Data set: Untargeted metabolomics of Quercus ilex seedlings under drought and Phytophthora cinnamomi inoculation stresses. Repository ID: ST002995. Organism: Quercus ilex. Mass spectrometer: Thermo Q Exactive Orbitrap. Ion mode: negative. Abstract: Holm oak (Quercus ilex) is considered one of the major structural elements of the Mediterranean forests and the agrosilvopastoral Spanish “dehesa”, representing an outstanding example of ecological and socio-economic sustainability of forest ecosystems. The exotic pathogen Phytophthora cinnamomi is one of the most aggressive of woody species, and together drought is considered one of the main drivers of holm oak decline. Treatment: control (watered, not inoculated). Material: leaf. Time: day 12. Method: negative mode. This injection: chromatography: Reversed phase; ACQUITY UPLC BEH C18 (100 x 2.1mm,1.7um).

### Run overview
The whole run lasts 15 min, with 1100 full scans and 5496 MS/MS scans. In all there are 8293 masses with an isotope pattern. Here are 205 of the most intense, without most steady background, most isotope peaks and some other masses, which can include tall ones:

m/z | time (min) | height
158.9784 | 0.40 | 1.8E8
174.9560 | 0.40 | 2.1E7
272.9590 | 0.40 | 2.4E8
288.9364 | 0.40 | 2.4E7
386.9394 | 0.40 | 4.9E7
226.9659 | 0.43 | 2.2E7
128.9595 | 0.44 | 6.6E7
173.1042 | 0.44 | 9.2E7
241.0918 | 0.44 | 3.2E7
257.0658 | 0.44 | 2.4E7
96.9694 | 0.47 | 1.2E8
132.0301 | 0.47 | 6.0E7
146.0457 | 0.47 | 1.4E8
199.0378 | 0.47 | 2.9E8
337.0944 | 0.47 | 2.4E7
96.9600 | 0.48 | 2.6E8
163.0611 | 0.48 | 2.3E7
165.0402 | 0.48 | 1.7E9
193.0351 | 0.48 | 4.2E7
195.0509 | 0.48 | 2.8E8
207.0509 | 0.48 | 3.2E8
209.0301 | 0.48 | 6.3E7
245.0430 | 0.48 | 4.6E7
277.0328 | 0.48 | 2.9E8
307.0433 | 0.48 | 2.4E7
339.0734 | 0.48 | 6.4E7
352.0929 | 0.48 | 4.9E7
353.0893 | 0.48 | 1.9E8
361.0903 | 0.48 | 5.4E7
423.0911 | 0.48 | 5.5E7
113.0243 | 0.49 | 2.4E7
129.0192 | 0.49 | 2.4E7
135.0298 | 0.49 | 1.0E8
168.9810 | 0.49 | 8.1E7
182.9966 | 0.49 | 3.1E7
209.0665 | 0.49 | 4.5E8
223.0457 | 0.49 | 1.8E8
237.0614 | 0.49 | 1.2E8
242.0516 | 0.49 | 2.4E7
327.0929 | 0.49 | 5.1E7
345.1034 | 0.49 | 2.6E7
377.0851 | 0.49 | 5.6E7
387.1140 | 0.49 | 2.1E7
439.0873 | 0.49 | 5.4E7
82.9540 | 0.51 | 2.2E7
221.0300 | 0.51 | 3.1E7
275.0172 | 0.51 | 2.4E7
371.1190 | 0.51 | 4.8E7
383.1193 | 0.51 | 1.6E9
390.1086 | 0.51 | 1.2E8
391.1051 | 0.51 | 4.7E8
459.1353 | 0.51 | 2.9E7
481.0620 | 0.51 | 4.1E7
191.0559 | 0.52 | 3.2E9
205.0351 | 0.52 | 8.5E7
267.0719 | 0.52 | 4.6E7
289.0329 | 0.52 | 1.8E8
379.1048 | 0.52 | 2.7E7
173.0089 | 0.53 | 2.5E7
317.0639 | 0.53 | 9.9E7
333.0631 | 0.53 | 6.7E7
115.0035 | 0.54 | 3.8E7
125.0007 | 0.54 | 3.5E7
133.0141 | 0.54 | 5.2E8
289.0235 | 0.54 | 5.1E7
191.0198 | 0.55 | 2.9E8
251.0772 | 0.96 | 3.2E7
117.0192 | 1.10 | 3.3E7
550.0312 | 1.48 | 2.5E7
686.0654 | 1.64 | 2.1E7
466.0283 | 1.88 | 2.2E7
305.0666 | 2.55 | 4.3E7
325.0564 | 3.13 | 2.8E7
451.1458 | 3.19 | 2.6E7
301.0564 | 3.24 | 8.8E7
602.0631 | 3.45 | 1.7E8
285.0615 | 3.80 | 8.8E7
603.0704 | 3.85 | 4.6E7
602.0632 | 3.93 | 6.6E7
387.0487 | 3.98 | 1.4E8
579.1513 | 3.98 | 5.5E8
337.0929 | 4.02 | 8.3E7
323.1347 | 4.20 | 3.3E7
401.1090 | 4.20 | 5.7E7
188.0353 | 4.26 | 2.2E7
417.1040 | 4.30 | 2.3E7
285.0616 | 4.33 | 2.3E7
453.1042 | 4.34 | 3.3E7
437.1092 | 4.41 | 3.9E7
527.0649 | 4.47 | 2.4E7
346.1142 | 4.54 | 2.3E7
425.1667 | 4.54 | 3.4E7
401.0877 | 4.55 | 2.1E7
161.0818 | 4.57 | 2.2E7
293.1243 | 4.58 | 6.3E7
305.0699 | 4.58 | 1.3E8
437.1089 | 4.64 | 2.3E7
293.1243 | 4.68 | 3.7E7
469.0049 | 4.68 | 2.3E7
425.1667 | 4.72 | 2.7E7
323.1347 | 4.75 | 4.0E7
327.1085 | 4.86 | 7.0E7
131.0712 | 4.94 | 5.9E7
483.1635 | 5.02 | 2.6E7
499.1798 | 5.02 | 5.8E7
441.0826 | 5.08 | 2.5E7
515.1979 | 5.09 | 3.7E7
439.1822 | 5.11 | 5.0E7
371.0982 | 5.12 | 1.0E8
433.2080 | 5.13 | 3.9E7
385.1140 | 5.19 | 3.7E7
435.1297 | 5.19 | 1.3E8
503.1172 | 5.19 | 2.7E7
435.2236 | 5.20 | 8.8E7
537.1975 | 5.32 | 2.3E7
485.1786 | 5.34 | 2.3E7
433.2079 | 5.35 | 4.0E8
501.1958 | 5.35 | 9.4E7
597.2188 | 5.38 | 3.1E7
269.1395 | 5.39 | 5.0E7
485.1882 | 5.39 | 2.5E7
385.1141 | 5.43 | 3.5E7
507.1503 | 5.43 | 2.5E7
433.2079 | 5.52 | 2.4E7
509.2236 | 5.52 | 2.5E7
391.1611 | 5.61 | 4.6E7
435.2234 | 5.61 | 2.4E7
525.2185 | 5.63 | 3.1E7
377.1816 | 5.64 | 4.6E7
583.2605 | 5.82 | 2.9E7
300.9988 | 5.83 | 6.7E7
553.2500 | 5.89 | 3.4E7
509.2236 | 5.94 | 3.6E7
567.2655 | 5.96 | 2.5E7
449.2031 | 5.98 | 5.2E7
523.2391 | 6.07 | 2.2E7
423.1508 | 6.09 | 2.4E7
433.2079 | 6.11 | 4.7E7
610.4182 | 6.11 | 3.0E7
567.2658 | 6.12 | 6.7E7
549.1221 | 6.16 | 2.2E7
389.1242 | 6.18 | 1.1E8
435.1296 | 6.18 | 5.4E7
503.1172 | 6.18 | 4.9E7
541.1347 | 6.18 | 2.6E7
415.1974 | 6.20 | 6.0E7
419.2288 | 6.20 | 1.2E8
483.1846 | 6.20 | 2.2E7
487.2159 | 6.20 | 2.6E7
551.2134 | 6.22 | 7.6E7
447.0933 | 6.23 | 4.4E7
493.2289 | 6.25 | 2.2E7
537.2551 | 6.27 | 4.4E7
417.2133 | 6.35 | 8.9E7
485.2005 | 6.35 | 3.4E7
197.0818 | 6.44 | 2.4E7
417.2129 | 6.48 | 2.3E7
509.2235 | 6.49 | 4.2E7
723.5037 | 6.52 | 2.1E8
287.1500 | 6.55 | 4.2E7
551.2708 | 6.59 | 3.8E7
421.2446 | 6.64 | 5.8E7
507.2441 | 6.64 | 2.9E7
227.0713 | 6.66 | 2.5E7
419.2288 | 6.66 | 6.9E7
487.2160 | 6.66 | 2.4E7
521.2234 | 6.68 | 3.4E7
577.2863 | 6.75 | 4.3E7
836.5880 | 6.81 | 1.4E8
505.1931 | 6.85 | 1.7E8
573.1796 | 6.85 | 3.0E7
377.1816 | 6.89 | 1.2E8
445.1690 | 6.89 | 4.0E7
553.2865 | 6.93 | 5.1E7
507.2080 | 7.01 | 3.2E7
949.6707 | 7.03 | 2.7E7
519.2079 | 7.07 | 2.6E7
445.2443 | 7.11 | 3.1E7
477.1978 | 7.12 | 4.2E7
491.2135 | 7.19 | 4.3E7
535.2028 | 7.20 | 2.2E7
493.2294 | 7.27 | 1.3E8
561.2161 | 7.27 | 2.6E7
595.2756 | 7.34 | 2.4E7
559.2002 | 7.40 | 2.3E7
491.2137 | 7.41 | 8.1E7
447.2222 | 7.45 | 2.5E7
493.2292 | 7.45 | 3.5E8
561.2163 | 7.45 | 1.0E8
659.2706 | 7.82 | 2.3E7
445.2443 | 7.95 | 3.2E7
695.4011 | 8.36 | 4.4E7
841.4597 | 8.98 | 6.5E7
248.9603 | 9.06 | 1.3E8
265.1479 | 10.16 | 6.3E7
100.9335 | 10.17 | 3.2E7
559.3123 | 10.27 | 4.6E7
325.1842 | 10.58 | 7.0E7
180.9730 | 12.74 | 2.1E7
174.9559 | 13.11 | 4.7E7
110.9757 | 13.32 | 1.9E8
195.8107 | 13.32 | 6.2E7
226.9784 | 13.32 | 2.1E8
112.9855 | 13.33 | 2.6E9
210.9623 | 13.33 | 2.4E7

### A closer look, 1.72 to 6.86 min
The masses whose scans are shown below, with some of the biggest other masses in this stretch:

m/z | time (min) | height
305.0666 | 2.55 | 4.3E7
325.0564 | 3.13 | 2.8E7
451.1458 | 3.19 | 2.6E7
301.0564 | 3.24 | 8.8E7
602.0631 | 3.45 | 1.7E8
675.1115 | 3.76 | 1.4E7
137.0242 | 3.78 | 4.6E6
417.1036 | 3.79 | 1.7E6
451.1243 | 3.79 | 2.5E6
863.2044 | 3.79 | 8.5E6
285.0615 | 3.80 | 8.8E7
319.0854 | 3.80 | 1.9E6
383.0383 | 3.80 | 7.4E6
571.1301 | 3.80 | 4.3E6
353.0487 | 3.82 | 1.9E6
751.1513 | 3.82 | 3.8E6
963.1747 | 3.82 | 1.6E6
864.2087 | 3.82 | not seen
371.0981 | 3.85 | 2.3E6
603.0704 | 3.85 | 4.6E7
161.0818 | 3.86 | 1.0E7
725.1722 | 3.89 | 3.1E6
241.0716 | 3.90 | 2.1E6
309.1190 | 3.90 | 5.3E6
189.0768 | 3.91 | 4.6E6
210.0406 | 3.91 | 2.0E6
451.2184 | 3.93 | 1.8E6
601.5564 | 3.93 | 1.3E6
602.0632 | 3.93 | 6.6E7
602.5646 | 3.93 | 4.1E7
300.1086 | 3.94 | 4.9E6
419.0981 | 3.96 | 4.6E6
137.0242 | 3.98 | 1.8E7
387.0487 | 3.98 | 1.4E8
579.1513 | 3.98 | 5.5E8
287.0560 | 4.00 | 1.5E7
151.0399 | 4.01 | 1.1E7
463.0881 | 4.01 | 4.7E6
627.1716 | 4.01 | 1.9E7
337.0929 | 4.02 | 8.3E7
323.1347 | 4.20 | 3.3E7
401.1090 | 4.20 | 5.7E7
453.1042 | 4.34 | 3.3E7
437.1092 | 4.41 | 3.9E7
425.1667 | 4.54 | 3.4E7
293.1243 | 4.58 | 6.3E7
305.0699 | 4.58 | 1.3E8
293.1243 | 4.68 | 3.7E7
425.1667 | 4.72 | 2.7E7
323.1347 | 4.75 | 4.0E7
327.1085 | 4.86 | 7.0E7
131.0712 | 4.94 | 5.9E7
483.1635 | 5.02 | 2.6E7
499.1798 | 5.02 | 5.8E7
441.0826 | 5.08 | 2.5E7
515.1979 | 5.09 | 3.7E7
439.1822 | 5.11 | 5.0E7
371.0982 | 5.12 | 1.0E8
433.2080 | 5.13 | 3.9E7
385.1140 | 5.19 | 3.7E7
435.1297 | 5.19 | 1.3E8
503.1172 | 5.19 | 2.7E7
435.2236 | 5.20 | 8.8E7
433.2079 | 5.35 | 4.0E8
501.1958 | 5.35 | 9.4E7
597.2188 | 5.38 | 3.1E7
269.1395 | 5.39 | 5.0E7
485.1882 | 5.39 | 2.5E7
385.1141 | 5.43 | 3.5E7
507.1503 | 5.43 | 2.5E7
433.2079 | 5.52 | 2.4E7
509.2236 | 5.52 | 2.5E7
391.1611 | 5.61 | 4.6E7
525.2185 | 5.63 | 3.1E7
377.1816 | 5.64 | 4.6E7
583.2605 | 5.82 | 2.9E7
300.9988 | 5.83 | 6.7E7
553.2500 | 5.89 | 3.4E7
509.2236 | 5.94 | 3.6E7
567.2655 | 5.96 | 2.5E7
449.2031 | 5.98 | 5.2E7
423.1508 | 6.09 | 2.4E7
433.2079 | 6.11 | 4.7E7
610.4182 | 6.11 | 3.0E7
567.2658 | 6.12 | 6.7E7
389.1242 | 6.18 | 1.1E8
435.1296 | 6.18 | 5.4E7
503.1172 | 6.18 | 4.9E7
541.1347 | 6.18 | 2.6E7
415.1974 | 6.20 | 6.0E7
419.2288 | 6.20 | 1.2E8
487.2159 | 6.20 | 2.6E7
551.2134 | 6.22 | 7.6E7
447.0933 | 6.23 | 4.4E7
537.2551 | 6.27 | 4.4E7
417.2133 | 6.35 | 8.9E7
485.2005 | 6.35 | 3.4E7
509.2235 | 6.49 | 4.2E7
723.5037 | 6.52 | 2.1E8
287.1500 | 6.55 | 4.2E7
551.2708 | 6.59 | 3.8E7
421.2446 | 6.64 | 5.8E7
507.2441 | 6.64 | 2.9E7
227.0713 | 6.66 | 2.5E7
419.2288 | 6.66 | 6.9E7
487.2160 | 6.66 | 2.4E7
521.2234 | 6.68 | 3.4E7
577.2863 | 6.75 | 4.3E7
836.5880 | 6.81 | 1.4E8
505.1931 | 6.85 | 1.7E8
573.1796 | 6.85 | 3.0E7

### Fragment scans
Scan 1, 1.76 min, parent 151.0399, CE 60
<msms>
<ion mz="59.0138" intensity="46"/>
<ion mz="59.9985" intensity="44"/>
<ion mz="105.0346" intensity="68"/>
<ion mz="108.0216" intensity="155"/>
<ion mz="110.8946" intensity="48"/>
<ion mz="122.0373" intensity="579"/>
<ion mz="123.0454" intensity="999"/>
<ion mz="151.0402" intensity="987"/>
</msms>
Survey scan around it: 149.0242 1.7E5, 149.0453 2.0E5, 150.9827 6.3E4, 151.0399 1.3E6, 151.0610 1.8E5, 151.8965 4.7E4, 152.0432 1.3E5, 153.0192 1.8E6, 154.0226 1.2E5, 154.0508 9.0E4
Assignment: The ion is C8H7O3-. Estimated probability 1.00.
Peak assignments:
  59.0138 C2H3O2- loss of C6H4O
  105.0346 C7H5O- loss of CH2O2
  108.0216 C6H4O2-•
  122.0373 C7H6O2-•
  123.0454 C7H7O2- loss of CO
  151.0402 C8H7O3- (precursor)

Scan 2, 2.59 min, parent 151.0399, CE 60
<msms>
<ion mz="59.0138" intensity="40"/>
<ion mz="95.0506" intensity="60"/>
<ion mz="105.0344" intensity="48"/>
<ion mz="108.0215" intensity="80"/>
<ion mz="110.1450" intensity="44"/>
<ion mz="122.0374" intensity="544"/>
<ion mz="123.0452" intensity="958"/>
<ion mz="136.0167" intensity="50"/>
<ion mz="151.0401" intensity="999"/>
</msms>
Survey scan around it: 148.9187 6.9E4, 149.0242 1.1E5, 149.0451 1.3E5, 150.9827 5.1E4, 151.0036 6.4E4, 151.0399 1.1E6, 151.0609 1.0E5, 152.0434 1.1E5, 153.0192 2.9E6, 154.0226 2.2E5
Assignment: The ion is C8H7O3-. Estimated probability 1.00.
Peak assignments:
  59.0138 C2H3O2- loss of C6H4O
  95.0506 C6H7O- loss of C2O2
  105.0344 C7H5O- loss of CH2O2
  122.0374 C7H6O2-•
  123.0452 C7H7O2- loss of CO
  151.0401 C8H7O3- (precursor)

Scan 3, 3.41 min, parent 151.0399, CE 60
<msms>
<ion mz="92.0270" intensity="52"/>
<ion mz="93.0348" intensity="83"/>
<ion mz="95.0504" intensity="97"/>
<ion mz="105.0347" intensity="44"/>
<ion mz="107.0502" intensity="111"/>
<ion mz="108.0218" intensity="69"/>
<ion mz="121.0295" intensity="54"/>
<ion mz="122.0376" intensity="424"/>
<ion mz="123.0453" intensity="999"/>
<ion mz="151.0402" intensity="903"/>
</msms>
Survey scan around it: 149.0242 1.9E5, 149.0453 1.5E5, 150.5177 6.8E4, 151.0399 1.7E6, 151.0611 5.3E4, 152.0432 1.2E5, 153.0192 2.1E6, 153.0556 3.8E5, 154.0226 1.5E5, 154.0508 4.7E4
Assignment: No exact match. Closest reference: Phenylacetic acid, O=C(O)Cc1ccccc1 ([M-H]- 135.0452), shifted by +15.9949 (+O). (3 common, 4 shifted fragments) That gives C8H8O3 ([M-H]-). Likely change: an extra oxygen (hydroxylated or oxidized form). The link is tentative.
Peak assignments:
  93.0348 C6H5O- loss of C2H2O2
  107.0502 C7H7O- loss of CO2
  121.0295 C7H5O2- loss of CH2O
  122.0376 C7H6O2-•
  123.0453 C7H7O2- loss of CO
  151.0402 C8H7O3- (precursor)

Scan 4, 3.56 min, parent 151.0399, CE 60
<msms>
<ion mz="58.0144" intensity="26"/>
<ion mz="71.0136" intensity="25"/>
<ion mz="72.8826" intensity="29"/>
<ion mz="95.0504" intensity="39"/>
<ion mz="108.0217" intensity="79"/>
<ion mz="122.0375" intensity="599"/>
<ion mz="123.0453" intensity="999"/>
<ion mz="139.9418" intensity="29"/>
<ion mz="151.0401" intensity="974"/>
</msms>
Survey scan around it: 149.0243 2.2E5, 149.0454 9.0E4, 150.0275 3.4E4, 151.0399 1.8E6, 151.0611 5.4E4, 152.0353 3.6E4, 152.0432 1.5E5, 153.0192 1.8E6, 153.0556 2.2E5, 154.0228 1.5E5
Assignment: The ion is C8H7O3-. Estimated probability 1.00.
Peak assignments:
  122.0375 C7H6O2-•
  123.0453 C7H7O2- loss of CO
  151.0401 C8H7O3- (precursor)

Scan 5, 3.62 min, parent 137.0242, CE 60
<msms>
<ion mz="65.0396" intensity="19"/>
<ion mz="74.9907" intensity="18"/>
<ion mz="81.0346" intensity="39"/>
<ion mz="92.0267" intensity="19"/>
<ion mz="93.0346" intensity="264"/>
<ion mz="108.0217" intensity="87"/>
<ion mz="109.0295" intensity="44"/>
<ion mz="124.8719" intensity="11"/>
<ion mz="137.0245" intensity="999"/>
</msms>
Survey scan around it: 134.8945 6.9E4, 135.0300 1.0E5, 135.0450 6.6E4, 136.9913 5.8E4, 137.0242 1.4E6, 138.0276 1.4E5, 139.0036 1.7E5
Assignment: The ion is C7H5O3-. May be an in-source fragment. Estimated probability 1.00.
Peak assignments:
  65.0396 C5H5- loss of C2O3
  81.0346 C5H5O- loss of C2O2
  93.0346 C6H5O- loss of CO2
  108.0217 C6H4O2-•
  109.0295 C6H5O2- loss of CO
  137.0245 C7H5O3- (precursor)

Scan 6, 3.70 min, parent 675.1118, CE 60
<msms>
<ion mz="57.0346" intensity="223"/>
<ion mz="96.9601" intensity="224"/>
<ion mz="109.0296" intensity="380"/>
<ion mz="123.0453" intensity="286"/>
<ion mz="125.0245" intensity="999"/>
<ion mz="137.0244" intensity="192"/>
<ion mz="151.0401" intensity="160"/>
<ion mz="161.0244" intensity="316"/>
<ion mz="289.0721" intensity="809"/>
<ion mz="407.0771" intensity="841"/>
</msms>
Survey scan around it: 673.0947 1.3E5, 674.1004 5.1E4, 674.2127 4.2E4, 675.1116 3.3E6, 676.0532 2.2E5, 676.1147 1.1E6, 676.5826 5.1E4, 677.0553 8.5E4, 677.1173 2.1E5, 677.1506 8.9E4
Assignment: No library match. No formula scored well. Small ions: 125.0245 C6H5O3-, 123.0453 C7H7O2-, 109.0296 C6H5O2-, 57.0346 C3H5O-.

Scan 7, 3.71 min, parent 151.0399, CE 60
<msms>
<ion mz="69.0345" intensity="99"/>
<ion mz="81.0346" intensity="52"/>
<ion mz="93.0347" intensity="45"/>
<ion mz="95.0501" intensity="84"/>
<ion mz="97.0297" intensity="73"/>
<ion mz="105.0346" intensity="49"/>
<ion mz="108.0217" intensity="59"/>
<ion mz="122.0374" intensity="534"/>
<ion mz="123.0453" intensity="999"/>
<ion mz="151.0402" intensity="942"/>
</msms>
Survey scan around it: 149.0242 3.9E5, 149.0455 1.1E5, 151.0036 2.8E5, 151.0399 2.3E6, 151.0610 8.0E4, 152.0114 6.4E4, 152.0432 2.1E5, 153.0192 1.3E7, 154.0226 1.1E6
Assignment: The ion is C8H7O3-. Estimated probability 1.00.
Peak assignments:
  69.0345 C4H5O- loss of C4H2O2
  81.0346 C5H5O- loss of C3H2O2
  93.0347 C6H5O- loss of C2H2O2
  95.0501 C6H7O- loss of C2O2
  97.0297 C5H5O2- loss of C3H2O
  105.0346 C7H5O- loss of CH2O2
  122.0374 C7H6O2-•
  123.0453 C7H7O2- loss of CO
  151.0402 C8H7O3- (precursor)

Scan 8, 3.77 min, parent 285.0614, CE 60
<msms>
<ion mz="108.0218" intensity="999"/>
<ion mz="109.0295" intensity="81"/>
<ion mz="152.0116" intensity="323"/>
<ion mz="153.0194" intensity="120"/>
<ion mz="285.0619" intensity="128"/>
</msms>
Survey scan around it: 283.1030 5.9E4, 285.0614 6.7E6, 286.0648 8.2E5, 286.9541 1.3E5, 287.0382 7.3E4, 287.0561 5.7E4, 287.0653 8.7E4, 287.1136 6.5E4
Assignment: Tentatively O=C(O)c1cc(OC2OCC(O)C(O)C2O)ccc1O or a related isomer (C12H14O8, [M-H]-). Estimated probability 0.53.
Peak assignments:
  108.0218 C6H4O2-•
  109.0295 C6H5O2-
  152.0116 C7H4O4-•
  153.0194 C7H5O4-
  285.0619 C12H13O8- (precursor)
Possible structures for C12H14O8 [M-H]- (probability):
  O=C(O)c1cc(OC2OCC(O)C(O)C2O)ccc1O (0.41)
  2,3-dihydroxybenzoic acid, O=C(O)c1cccc(OC2OCC(O)C(O)C2O)c1O (0.04)
  other (0.55)

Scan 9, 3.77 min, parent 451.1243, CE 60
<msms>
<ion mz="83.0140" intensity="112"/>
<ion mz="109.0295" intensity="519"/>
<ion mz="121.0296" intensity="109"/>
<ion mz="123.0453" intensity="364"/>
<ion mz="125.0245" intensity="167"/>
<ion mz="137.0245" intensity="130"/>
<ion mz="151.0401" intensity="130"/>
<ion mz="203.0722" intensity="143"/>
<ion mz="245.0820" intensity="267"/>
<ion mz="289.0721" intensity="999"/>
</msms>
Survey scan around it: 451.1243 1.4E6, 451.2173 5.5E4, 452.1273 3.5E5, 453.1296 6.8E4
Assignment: Tentatively Catechin 7-O-glucopyranoside, OCC1OC(Oc2cc(O)c3c(c2)OC(c2ccc(O)c(O)c2)C(O)C3)C(O)C(O)C1O or a related isomer (C21H24O11, [M-H]-). Estimated probability 0.52.
Peak assignments:
  83.0140 C4H3O2-
  109.0295 C6H5O2-
  121.0296 C7H5O2-
  123.0453 C7H7O2-
  125.0245 C6H5O3-
  137.0245 C7H5O3-
  151.0401 C8H7O3-
  203.0722 C12H11O3-
  245.0820 C14H13O4-
  289.0721 C15H13O6-
Possible structures for C21H24O11 [M-H]- (probability):
  Catechin 7-O-glucopyranoside, OCC1OC(Oc2cc(O)c3c(c2)OC(c2ccc(O)c(O)c2)C(O)C3)C(O)C(O)C1O (0.38)
  Catechin-5-O-glucoside, OCC1OC(Oc2cc(O)cc3c2CC(O)C(c2ccc(O)c(O)c2)O3)C(O)C(O)C1O (0.14)
  other (0.48)

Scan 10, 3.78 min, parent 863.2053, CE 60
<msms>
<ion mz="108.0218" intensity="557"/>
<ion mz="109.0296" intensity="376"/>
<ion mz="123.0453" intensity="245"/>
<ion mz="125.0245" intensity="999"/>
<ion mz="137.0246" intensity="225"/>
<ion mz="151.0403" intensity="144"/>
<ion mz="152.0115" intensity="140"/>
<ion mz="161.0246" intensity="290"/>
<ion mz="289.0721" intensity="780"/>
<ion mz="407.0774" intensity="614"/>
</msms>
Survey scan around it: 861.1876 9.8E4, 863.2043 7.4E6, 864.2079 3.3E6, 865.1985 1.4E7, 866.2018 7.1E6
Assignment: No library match. No formula scored well. Small ions: 125.0245 C6H5O3-, 123.0453 C7H7O2-, 109.0296 C6H5O2-.

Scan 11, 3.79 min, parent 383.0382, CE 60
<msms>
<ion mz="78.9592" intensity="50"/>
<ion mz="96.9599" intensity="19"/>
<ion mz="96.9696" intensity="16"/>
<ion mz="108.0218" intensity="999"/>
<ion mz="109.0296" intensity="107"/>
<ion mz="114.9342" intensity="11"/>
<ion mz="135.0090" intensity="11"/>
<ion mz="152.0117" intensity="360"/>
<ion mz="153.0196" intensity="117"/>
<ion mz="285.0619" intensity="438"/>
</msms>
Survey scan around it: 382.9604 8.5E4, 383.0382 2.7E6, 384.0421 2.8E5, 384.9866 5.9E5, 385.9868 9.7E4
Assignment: Best formula C12H17O12P as [M-H]-; not identified further.
Peak assignments:
  78.9592 O3P-
  108.0218 C6H4O2-•
  109.0296 C6H5O2-
  152.0117 C7H4O4-•
  153.0196 C7H5O4-
  285.0619 C12H13O8- loss of H3PO4

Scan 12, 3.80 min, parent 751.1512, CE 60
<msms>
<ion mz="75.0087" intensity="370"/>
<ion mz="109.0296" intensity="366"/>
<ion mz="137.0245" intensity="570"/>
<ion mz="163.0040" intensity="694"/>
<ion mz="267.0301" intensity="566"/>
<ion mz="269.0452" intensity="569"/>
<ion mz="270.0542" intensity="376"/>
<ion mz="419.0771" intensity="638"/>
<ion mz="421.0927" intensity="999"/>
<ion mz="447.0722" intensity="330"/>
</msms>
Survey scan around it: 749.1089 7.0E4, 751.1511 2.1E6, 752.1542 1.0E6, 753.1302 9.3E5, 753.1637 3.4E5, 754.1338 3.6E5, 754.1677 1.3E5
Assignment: Ion C36H31O18-, likely [M-H]- of C36H32O18; structure open. Estimated probability 0.81.
Peak assignments:
  75.0087 C2H3O3-
  109.0296 C6H5O2-
  137.0245 C7H5O3-
  269.0452 C15H9O5-
  270.0542 C15H10O5-•
  419.0771 C23H15O8-
  421.0927 C23H17O8-
  447.0722 C24H15O9-

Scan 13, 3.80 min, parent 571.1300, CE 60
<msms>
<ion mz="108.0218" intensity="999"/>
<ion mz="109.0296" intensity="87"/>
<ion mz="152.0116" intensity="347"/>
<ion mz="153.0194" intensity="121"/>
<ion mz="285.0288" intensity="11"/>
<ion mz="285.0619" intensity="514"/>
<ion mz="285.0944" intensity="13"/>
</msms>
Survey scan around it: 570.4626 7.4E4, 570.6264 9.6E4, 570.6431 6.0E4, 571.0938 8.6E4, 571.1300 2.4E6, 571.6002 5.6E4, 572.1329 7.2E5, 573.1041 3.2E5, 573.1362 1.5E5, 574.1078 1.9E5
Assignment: Elutes with scan 8, and the two masses fit one molecule, C12H14O8, as [M-H]- there and [2M-H]- here. The ion is then C24H27O16-.
Peak assignments:
  108.0218 C6H4O2-•
  109.0296 C6H5O2-
  152.0116 C7H4O4-•
  153.0194 C7H5O4-
  285.0619 C12H13O8-

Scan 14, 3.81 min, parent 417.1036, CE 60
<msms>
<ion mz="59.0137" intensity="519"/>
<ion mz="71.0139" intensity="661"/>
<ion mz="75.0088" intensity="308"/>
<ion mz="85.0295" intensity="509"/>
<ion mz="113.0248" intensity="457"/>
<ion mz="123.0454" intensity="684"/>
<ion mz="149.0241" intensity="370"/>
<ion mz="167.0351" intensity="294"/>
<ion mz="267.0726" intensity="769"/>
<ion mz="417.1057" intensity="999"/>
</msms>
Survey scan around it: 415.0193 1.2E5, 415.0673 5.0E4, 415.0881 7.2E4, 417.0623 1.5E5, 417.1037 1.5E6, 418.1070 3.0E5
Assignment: The ion is C17H21O12-. Estimated probability 0.99.
Peak assignments:
  59.0137 C2H3O2-
  71.0139 C3H3O2-
  75.0088 C2H3O3-
  85.0295 C4H5O2-
  113.0248 C5H5O3-
  123.0454 C7H7O2-
  149.0241 C8H5O3-
  167.0351 C8H7O4-
  267.0726 C9H15O9-
  417.1057 C17H21O12- (precursor)

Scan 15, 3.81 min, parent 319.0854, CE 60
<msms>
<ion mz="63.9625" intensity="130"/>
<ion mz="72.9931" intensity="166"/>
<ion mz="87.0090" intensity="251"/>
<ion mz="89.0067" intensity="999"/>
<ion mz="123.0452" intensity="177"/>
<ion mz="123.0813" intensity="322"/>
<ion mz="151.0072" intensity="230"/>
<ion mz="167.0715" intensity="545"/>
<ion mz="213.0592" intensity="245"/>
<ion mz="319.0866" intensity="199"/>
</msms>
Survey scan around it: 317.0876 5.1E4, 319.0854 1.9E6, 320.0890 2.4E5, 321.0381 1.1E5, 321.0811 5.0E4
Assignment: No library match. Formula candidates: C13H19O7S- 0.68. The first would be C13H20O7S as [M-H]-. Assuming C13H19O7S-: peaks explained: 213.0592 C10H13O3S-, 167.0715 C9H11O3-, 151.0072 C4H7O4S-, 123.0813 C8H11O-, 123.0452 C7H7O2-, 89.0067 C3H5OS-, 87.0090 C3H3O3-, 72.9931 C2HO3-.

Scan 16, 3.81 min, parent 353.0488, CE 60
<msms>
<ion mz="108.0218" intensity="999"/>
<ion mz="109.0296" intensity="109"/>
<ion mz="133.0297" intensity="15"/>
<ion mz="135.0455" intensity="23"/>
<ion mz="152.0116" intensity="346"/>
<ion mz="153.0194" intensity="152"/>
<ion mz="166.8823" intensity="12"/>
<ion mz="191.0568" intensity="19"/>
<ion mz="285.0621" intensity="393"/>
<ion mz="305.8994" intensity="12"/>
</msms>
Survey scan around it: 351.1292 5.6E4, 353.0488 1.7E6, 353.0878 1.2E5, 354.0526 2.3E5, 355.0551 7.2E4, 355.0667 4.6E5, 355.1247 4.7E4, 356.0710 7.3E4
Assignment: Elutes with scan 8, and the two masses fit one molecule, C12H14O8, as [M-H]- there and [M-H+HCOONa]- here. Tentatively O=C(O)c1cc(OC2OCC(O)C(O)C2O)ccc1O or a related isomer (C12H14O8, [M-H+HCOONa]-). This ion alone may not settle the call. Estimated probability 0.51.
Peak assignments:
  108.0218 C6H4O2-•
  109.0296 C6H5O2-
  152.0116 C7H4O4-•
  153.0194 C7H5O4-
  285.0621 C12H13O8- loss of CHNaO2

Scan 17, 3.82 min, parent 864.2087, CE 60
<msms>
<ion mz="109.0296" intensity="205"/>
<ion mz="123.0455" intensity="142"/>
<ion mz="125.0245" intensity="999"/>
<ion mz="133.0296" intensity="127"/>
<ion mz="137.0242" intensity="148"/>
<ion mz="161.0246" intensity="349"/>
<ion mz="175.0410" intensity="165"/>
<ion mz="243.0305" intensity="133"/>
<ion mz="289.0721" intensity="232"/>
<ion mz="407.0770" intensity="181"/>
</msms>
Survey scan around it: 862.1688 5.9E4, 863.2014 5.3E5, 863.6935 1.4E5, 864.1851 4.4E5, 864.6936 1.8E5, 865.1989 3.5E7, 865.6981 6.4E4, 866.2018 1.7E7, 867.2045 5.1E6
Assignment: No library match. No formula scored well. Small ions: 137.0242 C7H5O3-, 125.0245 C6H5O3-, 123.0455 C7H7O2-, 109.0296 C6H5O2-.

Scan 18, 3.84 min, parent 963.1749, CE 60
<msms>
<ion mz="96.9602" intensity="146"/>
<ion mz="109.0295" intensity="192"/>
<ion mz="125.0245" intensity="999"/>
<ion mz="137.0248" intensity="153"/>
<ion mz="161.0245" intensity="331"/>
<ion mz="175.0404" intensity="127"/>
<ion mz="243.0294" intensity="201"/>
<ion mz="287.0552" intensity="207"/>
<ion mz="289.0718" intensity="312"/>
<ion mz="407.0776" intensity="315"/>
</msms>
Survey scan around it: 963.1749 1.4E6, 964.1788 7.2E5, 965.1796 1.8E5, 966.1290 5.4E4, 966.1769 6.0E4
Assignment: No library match. No formula scored well. Small ions: 125.0245 C6H5O3-, 109.0295 C6H5O2-.

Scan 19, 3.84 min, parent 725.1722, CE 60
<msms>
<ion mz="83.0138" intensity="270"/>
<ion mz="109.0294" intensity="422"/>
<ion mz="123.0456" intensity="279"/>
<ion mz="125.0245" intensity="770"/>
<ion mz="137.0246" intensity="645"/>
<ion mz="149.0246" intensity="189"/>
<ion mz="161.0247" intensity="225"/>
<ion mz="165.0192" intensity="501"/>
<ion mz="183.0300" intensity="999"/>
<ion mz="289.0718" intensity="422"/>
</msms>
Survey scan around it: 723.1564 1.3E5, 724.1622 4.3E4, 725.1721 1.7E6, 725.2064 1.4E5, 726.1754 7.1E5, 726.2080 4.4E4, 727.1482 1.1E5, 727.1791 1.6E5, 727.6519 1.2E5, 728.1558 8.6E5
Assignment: Ion C35H33O17-, likely [M-H]- of C35H34O17; structure open. Estimated probability 0.75.
Peak assignments:
  83.0138 C4H3O2-
  109.0294 C6H5O2-
  123.0456 C7H7O2-
  125.0245 C6H5O3-
  137.0246 C7H5O3-
  149.0246 C8H5O3-
  161.0247 C9H5O3-
  165.0192 C8H5O4-
  183.0300 C8H7O5-
  289.0718 C15H13O6-

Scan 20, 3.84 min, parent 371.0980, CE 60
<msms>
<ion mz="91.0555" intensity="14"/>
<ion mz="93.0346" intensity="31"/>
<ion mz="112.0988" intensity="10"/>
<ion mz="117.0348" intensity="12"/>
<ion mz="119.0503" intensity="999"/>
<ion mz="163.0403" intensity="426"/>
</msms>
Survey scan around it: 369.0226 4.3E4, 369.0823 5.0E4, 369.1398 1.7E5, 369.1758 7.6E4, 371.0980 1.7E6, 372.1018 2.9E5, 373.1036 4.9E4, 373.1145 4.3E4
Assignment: Ion C16H19O10-, likely [M-H]- of C16H20O10; structure open. Estimated probability 0.88.
Peak assignments:
  119.0503 C8H7O-
  163.0403 C9H7O3-
Possible structures for C15H18O8 [M+HCOO]- (probability):
  O=C(O)C=Cc1ccccc1OC1OC(CO)C(O)C(O)C1O (0.16)
  Coumaroyl Hexoside, O=C(C=Cc1ccc(O)cc1)OC1OC(CO)C(O)C(O)C1O (0.15)
  O=C(O)C=Cc1ccc(OC2OC(CO)C(O)C(O)C2O)cc1 (0.06)
  O=C(O)C=Cc1ccc(OC2C(CO)OC(O)C(O)C2O)cc1 (0.03)
  other (0.60)

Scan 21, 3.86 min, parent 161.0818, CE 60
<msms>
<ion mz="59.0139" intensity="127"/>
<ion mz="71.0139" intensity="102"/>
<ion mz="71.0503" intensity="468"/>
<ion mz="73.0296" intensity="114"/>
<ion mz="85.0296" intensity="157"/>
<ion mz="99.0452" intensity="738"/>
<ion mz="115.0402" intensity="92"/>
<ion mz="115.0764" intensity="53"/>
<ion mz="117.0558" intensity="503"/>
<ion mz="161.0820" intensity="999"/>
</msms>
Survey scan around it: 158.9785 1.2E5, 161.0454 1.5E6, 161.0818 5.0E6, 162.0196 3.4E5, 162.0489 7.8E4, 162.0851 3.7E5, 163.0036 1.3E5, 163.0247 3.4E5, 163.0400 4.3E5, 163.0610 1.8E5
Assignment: The ion is C7H13O4-. Estimated probability 1.00.
Peak assignments:
  59.0139 C2H3O2-
  71.0139 C3H3O2- loss of C4H10O2
  71.0503 C4H7O- loss of C3H6O3
  73.0296 C3H5O2- loss of C4H8O2
  85.0296 C4H5O2- loss of C3H8O2
  99.0452 C5H7O2- loss of C2H6O2
  115.0402 C5H7O3- loss of C2H6O
  115.0764 C6H11O2- loss of CH2O2
  117.0558 C5H9O3- loss of C2H4O
  161.0820 C7H13O4- (precursor)

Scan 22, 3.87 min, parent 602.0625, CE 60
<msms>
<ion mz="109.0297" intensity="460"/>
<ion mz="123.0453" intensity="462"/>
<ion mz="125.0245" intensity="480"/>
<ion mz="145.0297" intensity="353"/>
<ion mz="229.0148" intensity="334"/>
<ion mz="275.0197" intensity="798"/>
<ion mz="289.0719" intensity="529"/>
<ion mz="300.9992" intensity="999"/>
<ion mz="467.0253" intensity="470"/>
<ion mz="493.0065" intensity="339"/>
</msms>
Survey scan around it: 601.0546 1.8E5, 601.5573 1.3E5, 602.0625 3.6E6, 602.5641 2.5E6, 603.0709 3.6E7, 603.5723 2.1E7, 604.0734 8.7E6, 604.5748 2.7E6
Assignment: Reads as multiply charged ion. This ion alone may not settle the call. Estimated probability 0.90.

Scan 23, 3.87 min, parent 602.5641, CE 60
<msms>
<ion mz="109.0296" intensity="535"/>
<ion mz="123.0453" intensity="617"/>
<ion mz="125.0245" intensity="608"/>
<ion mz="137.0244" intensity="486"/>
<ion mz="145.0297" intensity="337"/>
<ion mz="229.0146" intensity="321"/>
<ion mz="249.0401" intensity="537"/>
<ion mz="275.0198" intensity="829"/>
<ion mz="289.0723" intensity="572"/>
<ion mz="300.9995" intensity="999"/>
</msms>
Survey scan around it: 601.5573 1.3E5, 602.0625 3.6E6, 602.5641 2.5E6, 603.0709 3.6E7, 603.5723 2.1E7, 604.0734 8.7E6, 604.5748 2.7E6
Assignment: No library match. No formula scored well. Small ions: 125.0245 C6H5O3-, 123.0453 C7H7O2-, 109.0296 C6H5O2-.

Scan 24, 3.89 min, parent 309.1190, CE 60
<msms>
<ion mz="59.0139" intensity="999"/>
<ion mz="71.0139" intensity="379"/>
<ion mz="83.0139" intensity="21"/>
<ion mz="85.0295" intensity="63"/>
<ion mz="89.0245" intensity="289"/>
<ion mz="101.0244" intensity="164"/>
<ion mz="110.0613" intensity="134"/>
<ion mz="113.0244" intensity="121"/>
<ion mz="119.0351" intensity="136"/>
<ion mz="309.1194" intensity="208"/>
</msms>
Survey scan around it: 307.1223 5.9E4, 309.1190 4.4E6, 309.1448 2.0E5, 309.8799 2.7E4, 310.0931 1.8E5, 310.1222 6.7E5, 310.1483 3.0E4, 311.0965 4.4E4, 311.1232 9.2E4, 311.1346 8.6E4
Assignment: Ion C12H21O9-, likely [M-H]- of C12H22O9; structure open. Estimated probability 0.98.
Peak assignments:
  59.0139 C2H3O2-
  71.0139 C3H3O2-
  85.0295 C4H5O2-
  89.0245 C3H5O3-
  101.0244 C4H5O3-
  113.0244 C5H5O3-
  119.0351 C4H7O4-
  309.1194 C12H21O9- (precursor)

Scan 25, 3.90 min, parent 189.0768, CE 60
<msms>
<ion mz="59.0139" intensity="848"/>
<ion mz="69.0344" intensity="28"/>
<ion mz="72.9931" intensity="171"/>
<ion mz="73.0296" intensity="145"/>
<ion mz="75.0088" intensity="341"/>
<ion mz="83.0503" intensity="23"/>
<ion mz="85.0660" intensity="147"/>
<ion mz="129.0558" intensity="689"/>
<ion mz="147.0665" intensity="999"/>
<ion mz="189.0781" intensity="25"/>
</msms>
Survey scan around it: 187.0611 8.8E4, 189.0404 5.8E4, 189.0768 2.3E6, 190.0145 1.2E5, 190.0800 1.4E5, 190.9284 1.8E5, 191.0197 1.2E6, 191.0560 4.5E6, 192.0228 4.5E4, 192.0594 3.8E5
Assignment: The ion is C8H13O5-. Estimated probability 1.00.
Peak assignments:
  59.0139 C2H3O2-
  72.9931 C2HO3-
  73.0296 C3H5O2-
  75.0088 C2H3O3-
  85.0660 C5H9O-
  129.0558 C6H9O3- loss of C2H4O2
  147.0665 C6H11O4- loss of C2H2O
  189.0781 C8H13O5- (precursor)

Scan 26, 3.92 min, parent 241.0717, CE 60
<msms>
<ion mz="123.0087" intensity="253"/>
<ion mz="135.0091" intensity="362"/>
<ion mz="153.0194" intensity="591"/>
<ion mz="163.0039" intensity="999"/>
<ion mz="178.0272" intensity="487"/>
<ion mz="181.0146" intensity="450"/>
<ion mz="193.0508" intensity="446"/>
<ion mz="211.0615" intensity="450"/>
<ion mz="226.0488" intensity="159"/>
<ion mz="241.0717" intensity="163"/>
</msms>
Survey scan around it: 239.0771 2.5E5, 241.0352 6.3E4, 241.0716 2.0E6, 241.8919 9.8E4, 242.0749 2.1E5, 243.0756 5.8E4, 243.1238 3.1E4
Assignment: Ion C11H13O6-, likely [M-H]- of C11H14O6; structure open. Estimated probability 0.97.
Peak assignments:
  153.0194 C7H5O4- loss of C4H8O2
  178.0272 C9H6O4-•
  181.0146 C8H5O5- loss of C3H8O
  193.0508 C10H9O4- loss of CH4O2
  211.0615 C10H11O5- loss of CH2O
  226.0488 C10H10O6-•
  241.0717 C11H13O6- (precursor)
Possible structures for C11H14O6 [M-H]- (probability):
  2,3-dihydroxy-1-(4-hydroxy-3,5-dimethoxyphenyl)propan-1-one, COc1cc(C(=O)C(O)CO)cc(OC)c1O (0.41)
  other (0.59)

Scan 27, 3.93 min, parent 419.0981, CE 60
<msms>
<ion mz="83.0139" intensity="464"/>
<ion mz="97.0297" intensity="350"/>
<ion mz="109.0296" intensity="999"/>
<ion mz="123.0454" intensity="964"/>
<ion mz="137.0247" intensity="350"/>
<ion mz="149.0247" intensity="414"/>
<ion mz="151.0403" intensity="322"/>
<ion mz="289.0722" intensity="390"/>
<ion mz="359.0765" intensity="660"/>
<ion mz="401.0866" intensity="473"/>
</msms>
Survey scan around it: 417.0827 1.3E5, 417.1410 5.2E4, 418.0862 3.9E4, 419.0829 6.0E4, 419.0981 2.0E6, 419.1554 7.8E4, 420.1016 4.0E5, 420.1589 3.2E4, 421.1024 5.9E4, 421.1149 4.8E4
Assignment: The ion is C20H19O10-. Estimated probability 0.99.
Peak assignments:
  83.0139 C4H3O2-
  97.0297 C5H5O2-
  109.0296 C6H5O2-
  123.0454 C7H7O2-
  137.0247 C7H5O3-
  149.0247 C8H5O3-
  151.0403 C8H7O3-
  289.0722 C15H13O6-
  359.0765 C18H15O8- loss of C2H4O2

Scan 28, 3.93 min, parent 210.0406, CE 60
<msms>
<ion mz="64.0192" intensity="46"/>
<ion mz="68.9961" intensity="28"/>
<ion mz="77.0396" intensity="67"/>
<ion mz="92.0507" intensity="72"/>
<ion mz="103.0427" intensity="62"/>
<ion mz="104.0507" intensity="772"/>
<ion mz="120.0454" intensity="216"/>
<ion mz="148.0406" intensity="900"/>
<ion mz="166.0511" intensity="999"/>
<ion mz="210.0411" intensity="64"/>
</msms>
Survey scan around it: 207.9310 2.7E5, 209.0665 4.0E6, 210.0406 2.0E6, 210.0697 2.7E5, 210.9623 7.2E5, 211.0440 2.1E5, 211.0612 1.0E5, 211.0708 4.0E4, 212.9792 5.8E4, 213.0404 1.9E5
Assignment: Ion C9H8NO5-, likely [M-H]- of C9H9NO5; structure open. Estimated probability 0.96.
Peak assignments:
  64.0192 C4H2N-
  77.0396 C6H5-
  92.0507 C6H6N-
  104.0507 C7H6N-
  120.0454 C7H6NO- loss of C2H2O4
  148.0406 C8H6NO2- loss of CH2O3
  166.0511 C8H8NO3- loss of CO2
  210.0411 C9H8NO5- (precursor)
Possible structures for C9H9NO5 [M-H]- (probability):
  Betalamic acid, O=CC=C1C=C(C(=O)O)NC(C(=O)O)C1 (0.07)
  O=C(O)C(=O)C=CC1=CNC(C(=O)O)C1 (0.06)
  O=CC(C(=O)O)=C1C=CNC(C(=O)O)C1 (0.05)
  other (0.82)

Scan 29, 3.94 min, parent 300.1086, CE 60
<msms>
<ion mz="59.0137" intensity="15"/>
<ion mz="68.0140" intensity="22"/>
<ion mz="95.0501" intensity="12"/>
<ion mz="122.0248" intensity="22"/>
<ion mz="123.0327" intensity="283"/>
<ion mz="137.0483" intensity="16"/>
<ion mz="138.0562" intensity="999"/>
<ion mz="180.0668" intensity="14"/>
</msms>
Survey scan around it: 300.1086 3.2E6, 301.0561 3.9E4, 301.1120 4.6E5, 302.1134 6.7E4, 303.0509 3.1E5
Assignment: Ion C13H18NO7-, likely [M-H]- of C13H19NO7; structure open. Estimated probability 0.99.
Peak assignments:
  123.0327 C6H5NO2-•
  138.0562 C7H8NO2-
Possible structures for C13H19NO7 [M-H]- (probability):
  CCC1=C(C)C(=O)N(C2OC(CO)C(O)C(O)C2O)C1=O (0.33)
  other (0.67)

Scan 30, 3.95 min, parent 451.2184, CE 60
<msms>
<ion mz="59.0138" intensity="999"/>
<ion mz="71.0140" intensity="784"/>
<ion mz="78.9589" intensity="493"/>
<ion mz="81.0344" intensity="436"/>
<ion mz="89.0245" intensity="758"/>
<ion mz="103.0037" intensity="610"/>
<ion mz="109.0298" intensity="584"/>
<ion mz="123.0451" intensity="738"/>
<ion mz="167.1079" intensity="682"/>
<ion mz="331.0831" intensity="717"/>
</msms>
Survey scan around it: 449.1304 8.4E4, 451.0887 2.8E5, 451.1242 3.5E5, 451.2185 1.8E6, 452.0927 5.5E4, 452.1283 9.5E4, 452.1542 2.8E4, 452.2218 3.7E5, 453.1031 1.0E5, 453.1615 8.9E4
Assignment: Best ion formula, uncertain: C20H35O11-. Estimated probability 0.88.
Peak assignments:
  59.0138 C2H3O2-
  71.0140 C3H3O2-
  81.0344 C5H5O-
  89.0245 C3H5O3-
  103.0037 C3H3O4-
  109.0298 C6H5O2-
  123.0451 C7H7O2-
  167.1079 C10H15O2-

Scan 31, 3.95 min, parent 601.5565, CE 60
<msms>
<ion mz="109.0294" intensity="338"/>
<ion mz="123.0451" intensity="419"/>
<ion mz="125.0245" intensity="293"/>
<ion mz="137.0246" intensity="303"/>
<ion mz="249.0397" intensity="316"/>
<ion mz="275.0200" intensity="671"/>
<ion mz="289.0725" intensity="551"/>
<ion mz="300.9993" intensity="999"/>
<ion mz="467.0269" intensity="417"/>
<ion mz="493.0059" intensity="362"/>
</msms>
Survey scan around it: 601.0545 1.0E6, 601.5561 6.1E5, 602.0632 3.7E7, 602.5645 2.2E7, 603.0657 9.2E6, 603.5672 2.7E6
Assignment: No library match. No formula scored well. Small ions: 125.0245 C6H5O3-, 123.0451 C7H7O2-, 109.0294 C6H5O2-.

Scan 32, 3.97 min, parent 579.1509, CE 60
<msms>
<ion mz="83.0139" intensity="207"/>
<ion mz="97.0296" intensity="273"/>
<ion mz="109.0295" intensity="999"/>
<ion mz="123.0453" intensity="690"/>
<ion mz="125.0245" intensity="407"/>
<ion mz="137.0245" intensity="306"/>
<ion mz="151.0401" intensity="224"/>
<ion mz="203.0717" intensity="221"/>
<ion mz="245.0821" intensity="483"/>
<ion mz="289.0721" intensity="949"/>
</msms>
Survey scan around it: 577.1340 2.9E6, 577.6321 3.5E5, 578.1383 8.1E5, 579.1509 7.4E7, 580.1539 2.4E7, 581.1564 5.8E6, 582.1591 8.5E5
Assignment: The ion is C30H27O12-. Estimated probability 1.00.
Peak assignments:
  83.0139 C4H3O2-
  97.0296 C5H5O2-
  109.0295 C6H5O2-
  123.0453 C7H7O2-
  125.0245 C6H5O3-
  137.0245 C7H5O3-
  151.0401 C8H7O3-
  203.0717 C12H11O3-
  245.0821 C14H13O4-
  289.0721 C15H13O6-

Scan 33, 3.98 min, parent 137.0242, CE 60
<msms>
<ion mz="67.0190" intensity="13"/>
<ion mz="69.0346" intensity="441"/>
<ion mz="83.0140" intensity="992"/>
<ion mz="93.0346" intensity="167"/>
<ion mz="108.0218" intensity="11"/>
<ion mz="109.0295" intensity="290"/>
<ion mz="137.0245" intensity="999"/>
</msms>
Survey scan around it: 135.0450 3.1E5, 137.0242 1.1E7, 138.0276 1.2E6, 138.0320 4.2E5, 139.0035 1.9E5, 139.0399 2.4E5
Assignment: Appears at about the same time as scan 32, whose fragments include this mass, so it may be a piece broken off in the ion source. Going by this scan only: The ion is C7H5O3-. Estimated probability 1.00.
Peak assignments:
  83.0140 C4H3O2- loss of C3H2O
  93.0346 C6H5O- loss of CO2
  109.0295 C6H5O2- loss of CO
  137.0245 C7H5O3- (precursor)

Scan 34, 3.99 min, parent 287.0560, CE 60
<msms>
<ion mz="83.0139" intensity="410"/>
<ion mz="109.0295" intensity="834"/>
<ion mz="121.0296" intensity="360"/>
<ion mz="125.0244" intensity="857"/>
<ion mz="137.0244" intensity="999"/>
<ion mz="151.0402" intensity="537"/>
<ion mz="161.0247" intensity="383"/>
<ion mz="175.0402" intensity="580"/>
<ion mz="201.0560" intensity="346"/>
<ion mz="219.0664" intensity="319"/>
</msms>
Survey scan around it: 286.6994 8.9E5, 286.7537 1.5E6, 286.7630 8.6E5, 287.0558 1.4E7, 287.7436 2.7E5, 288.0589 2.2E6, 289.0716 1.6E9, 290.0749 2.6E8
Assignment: The ion is C15H11O6-. Estimated probability 1.00.
Peak assignments:
  83.0139 C4H3O2-
  109.0295 C6H5O2-
  121.0296 C7H5O2-
  125.0244 C6H5O3-
  137.0244 C7H5O3-
  151.0402 C8H7O3-
  161.0247 C9H5O3-
  175.0402 C10H7O3-
  201.0560 C12H9O3- loss of C3H2O3

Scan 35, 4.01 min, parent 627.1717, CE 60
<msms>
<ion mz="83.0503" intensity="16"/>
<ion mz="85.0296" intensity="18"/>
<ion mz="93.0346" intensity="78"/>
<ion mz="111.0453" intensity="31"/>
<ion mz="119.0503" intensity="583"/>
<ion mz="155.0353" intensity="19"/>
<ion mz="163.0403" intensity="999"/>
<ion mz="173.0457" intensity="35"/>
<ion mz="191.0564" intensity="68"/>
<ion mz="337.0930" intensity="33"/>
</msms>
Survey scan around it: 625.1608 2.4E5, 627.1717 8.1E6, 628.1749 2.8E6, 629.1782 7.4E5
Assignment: Best ion formula, uncertain: C31H31O14-. Estimated probability 0.78.
Peak assignments:
  93.0346 C6H5O-
  119.0503 C8H7O-
  163.0403 C9H7O3-
  191.0564 C7H11O6-

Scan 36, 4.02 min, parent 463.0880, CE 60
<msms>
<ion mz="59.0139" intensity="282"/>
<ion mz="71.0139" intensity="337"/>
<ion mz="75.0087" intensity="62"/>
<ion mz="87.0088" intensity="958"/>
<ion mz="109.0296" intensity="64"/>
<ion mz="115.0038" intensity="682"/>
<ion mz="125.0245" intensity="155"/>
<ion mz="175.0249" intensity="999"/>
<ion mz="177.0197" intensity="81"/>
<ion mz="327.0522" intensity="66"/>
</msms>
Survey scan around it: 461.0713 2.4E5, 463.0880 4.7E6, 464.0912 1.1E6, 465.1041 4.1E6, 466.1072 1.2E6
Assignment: Ion C21H19O12-, likely [M-H]- of C21H20O12; structure open. Estimated probability 0.96.
Peak assignments:
  59.0139 C2H3O2-
  71.0139 C3H3O2-
  75.0087 C2H3O3-
  87.0088 C3H3O3-
  109.0296 C6H5O2-
  115.0038 C4H3O4-
  125.0245 C6H5O3-
  175.0249 C6H7O6-
  177.0197 C9H5O4-
  327.0522 C17H11O7-

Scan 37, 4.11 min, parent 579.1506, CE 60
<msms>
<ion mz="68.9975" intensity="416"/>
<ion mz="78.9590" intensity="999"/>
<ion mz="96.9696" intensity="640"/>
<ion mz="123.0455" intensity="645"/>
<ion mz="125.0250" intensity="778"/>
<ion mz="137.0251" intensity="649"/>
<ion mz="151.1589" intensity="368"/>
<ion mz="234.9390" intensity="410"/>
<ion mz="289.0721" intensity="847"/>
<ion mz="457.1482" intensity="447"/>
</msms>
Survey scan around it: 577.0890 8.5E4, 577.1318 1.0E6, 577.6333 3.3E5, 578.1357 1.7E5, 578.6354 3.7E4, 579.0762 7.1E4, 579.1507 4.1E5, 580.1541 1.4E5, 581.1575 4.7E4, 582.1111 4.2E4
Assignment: The ion is C30H27O12-. A better scan would help confirm this.

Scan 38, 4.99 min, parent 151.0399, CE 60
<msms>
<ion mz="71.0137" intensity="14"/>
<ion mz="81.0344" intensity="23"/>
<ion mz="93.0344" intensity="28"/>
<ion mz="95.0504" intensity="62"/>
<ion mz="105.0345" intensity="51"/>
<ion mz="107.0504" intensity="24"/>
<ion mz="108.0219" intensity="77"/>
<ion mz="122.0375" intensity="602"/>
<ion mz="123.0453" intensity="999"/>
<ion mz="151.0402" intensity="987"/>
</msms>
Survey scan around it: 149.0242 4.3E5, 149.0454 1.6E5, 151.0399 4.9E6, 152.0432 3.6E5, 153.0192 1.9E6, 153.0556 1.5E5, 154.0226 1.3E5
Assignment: The ion is C8H7O3-. Estimated probability 1.00.
Peak assignments:
  95.0504 C6H7O- loss of C2O2
  105.0345 C7H5O- loss of CH2O2
  122.0375 C7H6O2-•
  123.0453 C7H7O2- loss of CO
  151.0402 C8H7O3- (precursor)

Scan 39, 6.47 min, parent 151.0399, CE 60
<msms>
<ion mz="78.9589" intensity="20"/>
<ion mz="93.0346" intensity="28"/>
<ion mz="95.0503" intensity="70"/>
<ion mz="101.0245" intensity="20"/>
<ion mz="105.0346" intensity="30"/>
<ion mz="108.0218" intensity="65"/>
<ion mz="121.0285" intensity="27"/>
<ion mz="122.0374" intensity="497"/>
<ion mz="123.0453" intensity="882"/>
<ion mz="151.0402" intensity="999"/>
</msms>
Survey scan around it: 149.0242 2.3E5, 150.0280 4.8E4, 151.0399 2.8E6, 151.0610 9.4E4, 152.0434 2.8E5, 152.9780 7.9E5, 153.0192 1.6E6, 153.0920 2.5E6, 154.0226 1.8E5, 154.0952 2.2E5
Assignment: The ion is C8H7O3-. Estimated probability 1.00.
Peak assignments:
  95.0503 C6H7O- loss of C2O2
  122.0374 C7H6O2-•
  123.0453 C7H7O2- loss of CO
  151.0402 C8H7O3- (precursor)

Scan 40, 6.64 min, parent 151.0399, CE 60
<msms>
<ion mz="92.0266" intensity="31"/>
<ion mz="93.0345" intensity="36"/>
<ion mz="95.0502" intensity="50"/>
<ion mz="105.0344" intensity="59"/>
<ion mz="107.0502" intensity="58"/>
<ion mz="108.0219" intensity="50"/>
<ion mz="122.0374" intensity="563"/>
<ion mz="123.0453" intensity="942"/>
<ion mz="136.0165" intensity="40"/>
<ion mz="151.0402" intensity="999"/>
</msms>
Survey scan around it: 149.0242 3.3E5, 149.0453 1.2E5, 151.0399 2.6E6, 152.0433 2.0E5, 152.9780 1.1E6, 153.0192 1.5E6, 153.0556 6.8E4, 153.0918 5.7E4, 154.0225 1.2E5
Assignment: The ion is C8H7O3-. Estimated probability 1.00.
Peak assignments:
  95.0502 C6H7O- loss of C2O2
  105.0344 C7H5O- loss of CH2O2
  107.0502 C7H7O- loss of CO2
  122.0374 C7H6O2-•
  123.0453 C7H7O2- loss of CO
  151.0402 C8H7O3- (precursor)

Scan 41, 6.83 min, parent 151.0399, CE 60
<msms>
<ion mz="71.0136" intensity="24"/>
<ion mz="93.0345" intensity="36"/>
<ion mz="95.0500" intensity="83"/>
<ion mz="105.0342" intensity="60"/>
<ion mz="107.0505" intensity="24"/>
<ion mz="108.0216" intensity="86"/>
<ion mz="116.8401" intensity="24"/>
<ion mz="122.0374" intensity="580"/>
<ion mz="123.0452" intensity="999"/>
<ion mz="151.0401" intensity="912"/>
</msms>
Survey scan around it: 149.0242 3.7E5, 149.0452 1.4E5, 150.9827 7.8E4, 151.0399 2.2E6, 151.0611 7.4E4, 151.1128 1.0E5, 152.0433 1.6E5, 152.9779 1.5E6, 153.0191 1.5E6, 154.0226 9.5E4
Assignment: The ion is C8H7O3-. Estimated probability 1.00.
Peak assignments:
  95.0500 C6H7O- loss of C2O2
  105.0342 C7H5O- loss of CH2O2
  122.0374 C7H6O2-•
  123.0452 C7H7O2- loss of CO
  151.0401 C8H7O3- (precursor)

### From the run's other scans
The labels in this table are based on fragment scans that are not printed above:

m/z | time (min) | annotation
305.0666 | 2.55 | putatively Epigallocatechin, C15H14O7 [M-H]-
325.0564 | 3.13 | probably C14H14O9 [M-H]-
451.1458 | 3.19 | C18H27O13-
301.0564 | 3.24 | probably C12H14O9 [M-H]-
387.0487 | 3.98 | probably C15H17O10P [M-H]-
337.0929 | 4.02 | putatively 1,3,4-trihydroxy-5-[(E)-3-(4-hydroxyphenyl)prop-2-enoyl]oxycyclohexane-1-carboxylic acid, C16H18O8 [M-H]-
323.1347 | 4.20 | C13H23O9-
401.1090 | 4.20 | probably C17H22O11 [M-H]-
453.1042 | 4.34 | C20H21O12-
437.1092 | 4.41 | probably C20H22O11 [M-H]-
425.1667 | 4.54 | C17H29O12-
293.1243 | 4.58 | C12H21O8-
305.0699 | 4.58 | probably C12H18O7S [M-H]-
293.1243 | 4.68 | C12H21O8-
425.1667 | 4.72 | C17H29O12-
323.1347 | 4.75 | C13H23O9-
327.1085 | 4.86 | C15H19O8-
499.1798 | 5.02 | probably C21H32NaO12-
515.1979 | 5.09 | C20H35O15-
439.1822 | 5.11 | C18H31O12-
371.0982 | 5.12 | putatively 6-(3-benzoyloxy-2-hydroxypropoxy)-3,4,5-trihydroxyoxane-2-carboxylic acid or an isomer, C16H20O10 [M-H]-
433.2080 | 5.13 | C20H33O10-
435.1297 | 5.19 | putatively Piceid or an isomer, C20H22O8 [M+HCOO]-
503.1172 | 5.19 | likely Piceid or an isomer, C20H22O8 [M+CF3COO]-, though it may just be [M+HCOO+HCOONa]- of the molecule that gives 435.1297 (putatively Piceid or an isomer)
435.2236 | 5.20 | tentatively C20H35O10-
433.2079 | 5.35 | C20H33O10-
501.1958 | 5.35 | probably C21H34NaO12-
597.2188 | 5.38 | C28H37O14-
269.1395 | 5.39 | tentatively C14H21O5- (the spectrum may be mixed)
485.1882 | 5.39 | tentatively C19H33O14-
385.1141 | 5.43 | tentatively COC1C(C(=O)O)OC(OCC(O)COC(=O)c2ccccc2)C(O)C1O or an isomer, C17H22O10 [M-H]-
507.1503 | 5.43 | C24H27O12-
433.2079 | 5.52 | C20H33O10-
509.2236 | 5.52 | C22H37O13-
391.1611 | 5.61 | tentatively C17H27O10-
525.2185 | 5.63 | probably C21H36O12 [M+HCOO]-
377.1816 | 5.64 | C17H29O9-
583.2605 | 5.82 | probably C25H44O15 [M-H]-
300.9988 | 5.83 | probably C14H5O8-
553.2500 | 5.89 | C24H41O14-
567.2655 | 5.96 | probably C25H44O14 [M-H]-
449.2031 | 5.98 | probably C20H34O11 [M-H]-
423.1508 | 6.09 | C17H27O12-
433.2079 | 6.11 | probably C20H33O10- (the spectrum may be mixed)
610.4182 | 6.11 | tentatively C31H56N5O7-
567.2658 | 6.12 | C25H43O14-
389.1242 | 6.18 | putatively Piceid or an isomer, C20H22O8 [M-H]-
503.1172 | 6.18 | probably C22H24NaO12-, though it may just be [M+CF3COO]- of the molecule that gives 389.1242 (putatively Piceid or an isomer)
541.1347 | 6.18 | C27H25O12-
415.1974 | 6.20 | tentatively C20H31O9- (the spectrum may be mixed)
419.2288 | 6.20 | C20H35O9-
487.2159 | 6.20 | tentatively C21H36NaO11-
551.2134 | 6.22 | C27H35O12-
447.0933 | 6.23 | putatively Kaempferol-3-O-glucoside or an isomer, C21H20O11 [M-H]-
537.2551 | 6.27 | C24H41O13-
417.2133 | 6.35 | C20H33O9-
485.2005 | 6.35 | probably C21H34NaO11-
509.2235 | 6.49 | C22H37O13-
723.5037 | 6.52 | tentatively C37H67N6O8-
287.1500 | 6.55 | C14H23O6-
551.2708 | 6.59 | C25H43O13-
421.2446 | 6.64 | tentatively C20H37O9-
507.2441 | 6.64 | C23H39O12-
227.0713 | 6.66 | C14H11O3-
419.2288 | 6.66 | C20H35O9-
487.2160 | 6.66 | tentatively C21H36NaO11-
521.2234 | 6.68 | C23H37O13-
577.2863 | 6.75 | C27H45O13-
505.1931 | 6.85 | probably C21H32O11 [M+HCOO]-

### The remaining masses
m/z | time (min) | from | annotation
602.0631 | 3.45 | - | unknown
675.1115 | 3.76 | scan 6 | unknown
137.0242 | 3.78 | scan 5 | C7H5O3-
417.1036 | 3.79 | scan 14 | C17H21O12-
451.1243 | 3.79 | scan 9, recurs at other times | tentatively Catechin 7-O-glucopyranoside or an isomer, C21H24O11 [M-H]- (perhaps background, or a peak's tail)
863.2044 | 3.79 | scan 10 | unknown
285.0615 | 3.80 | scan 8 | tentatively O=C(O)c1cc(OC2OCC(O)C(O)C2O)ccc1O or an isomer, C12H14O8 [M-H]-
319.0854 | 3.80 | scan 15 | unknown
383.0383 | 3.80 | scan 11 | probably C12H17O12P [M-H]-
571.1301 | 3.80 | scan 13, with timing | probably [2M-H]- of the molecule that gives 285.0615 (tentatively O=C(O)c1cc(OC2OCC(O)C(O)C2O)ccc1O or an isomer)
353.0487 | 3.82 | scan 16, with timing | probably [M-H+HCOONa]- of the molecule that gives 285.0615 (tentatively O=C(O)c1cc(OC2OCC(O)C(O)C2O)ccc1O or an isomer)
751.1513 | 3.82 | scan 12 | probably C36H32O18 [M-H]-
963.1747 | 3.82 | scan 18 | unknown
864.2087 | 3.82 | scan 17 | unknown
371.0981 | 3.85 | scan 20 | probably C16H20O10 [M-H]-
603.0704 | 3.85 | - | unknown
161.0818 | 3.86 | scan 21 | C7H13O4-
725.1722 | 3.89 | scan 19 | probably C35H34O17 [M-H]-
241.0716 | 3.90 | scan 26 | probably C11H14O6 [M-H]-
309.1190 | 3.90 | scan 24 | probably C12H22O9 [M-H]-
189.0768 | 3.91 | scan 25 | C8H13O5-
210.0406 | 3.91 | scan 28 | probably C9H9NO5 [M-H]-
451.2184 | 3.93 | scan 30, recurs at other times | tentatively C20H35O11- (perhaps background, or a peak's tail)
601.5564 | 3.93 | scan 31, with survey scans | probably an isotope peak of 601.0546
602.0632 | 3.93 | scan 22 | probably a multiply charged ion
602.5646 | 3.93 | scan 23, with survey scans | probably an isotope peak of 602.0632
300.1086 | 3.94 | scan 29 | probably C13H19NO7 [M-H]-
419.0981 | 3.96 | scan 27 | C20H19O10-
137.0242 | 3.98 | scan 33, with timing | C7H5O3-, probably an in-source fragment of the molecule that gives 579.1513 (C30H27O12-)
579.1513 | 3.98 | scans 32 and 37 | C30H27O12-
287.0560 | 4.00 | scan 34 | C15H11O6-
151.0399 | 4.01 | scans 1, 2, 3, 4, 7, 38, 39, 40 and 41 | probably C8H8O3 [M-H]-
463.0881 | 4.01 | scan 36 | probably C21H20O12 [M-H]-
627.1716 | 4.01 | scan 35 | tentatively C31H31O14-
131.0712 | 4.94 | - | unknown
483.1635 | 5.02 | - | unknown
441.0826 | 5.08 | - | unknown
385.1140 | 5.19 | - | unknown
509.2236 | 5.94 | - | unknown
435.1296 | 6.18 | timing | probably [M+HCOO]- of the molecule that gives 389.1242 (putatively Piceid or an isomer)
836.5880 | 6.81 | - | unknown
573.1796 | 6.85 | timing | probably [M+HCOO+HCOONa]- of the molecule that gives 505.1931 (C21H32O11)

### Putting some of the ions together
- At 3.80 min, 3 masses probably come from one molecule, tentatively O=C(O)c1cc(OC2OCC(O)C(O)C2O)ccc1O or an isomer (C12H14O8): 285.0615 [M-H]-, 353.0487 [M-H+HCOONa]- and 571.1301 [2M-H]-.
- At 6.18 min, 2 masses probably come from one molecule, putatively Piceid or an isomer (C20H22O8): 389.1242 [M-H]- and 435.1296 [M+HCOO]-.
- At 6.85 min, 2 masses probably come from one molecule, C21H32O11: 505.1931 [M+HCOO]- and 573.1796 [M+HCOO+HCOONa]-.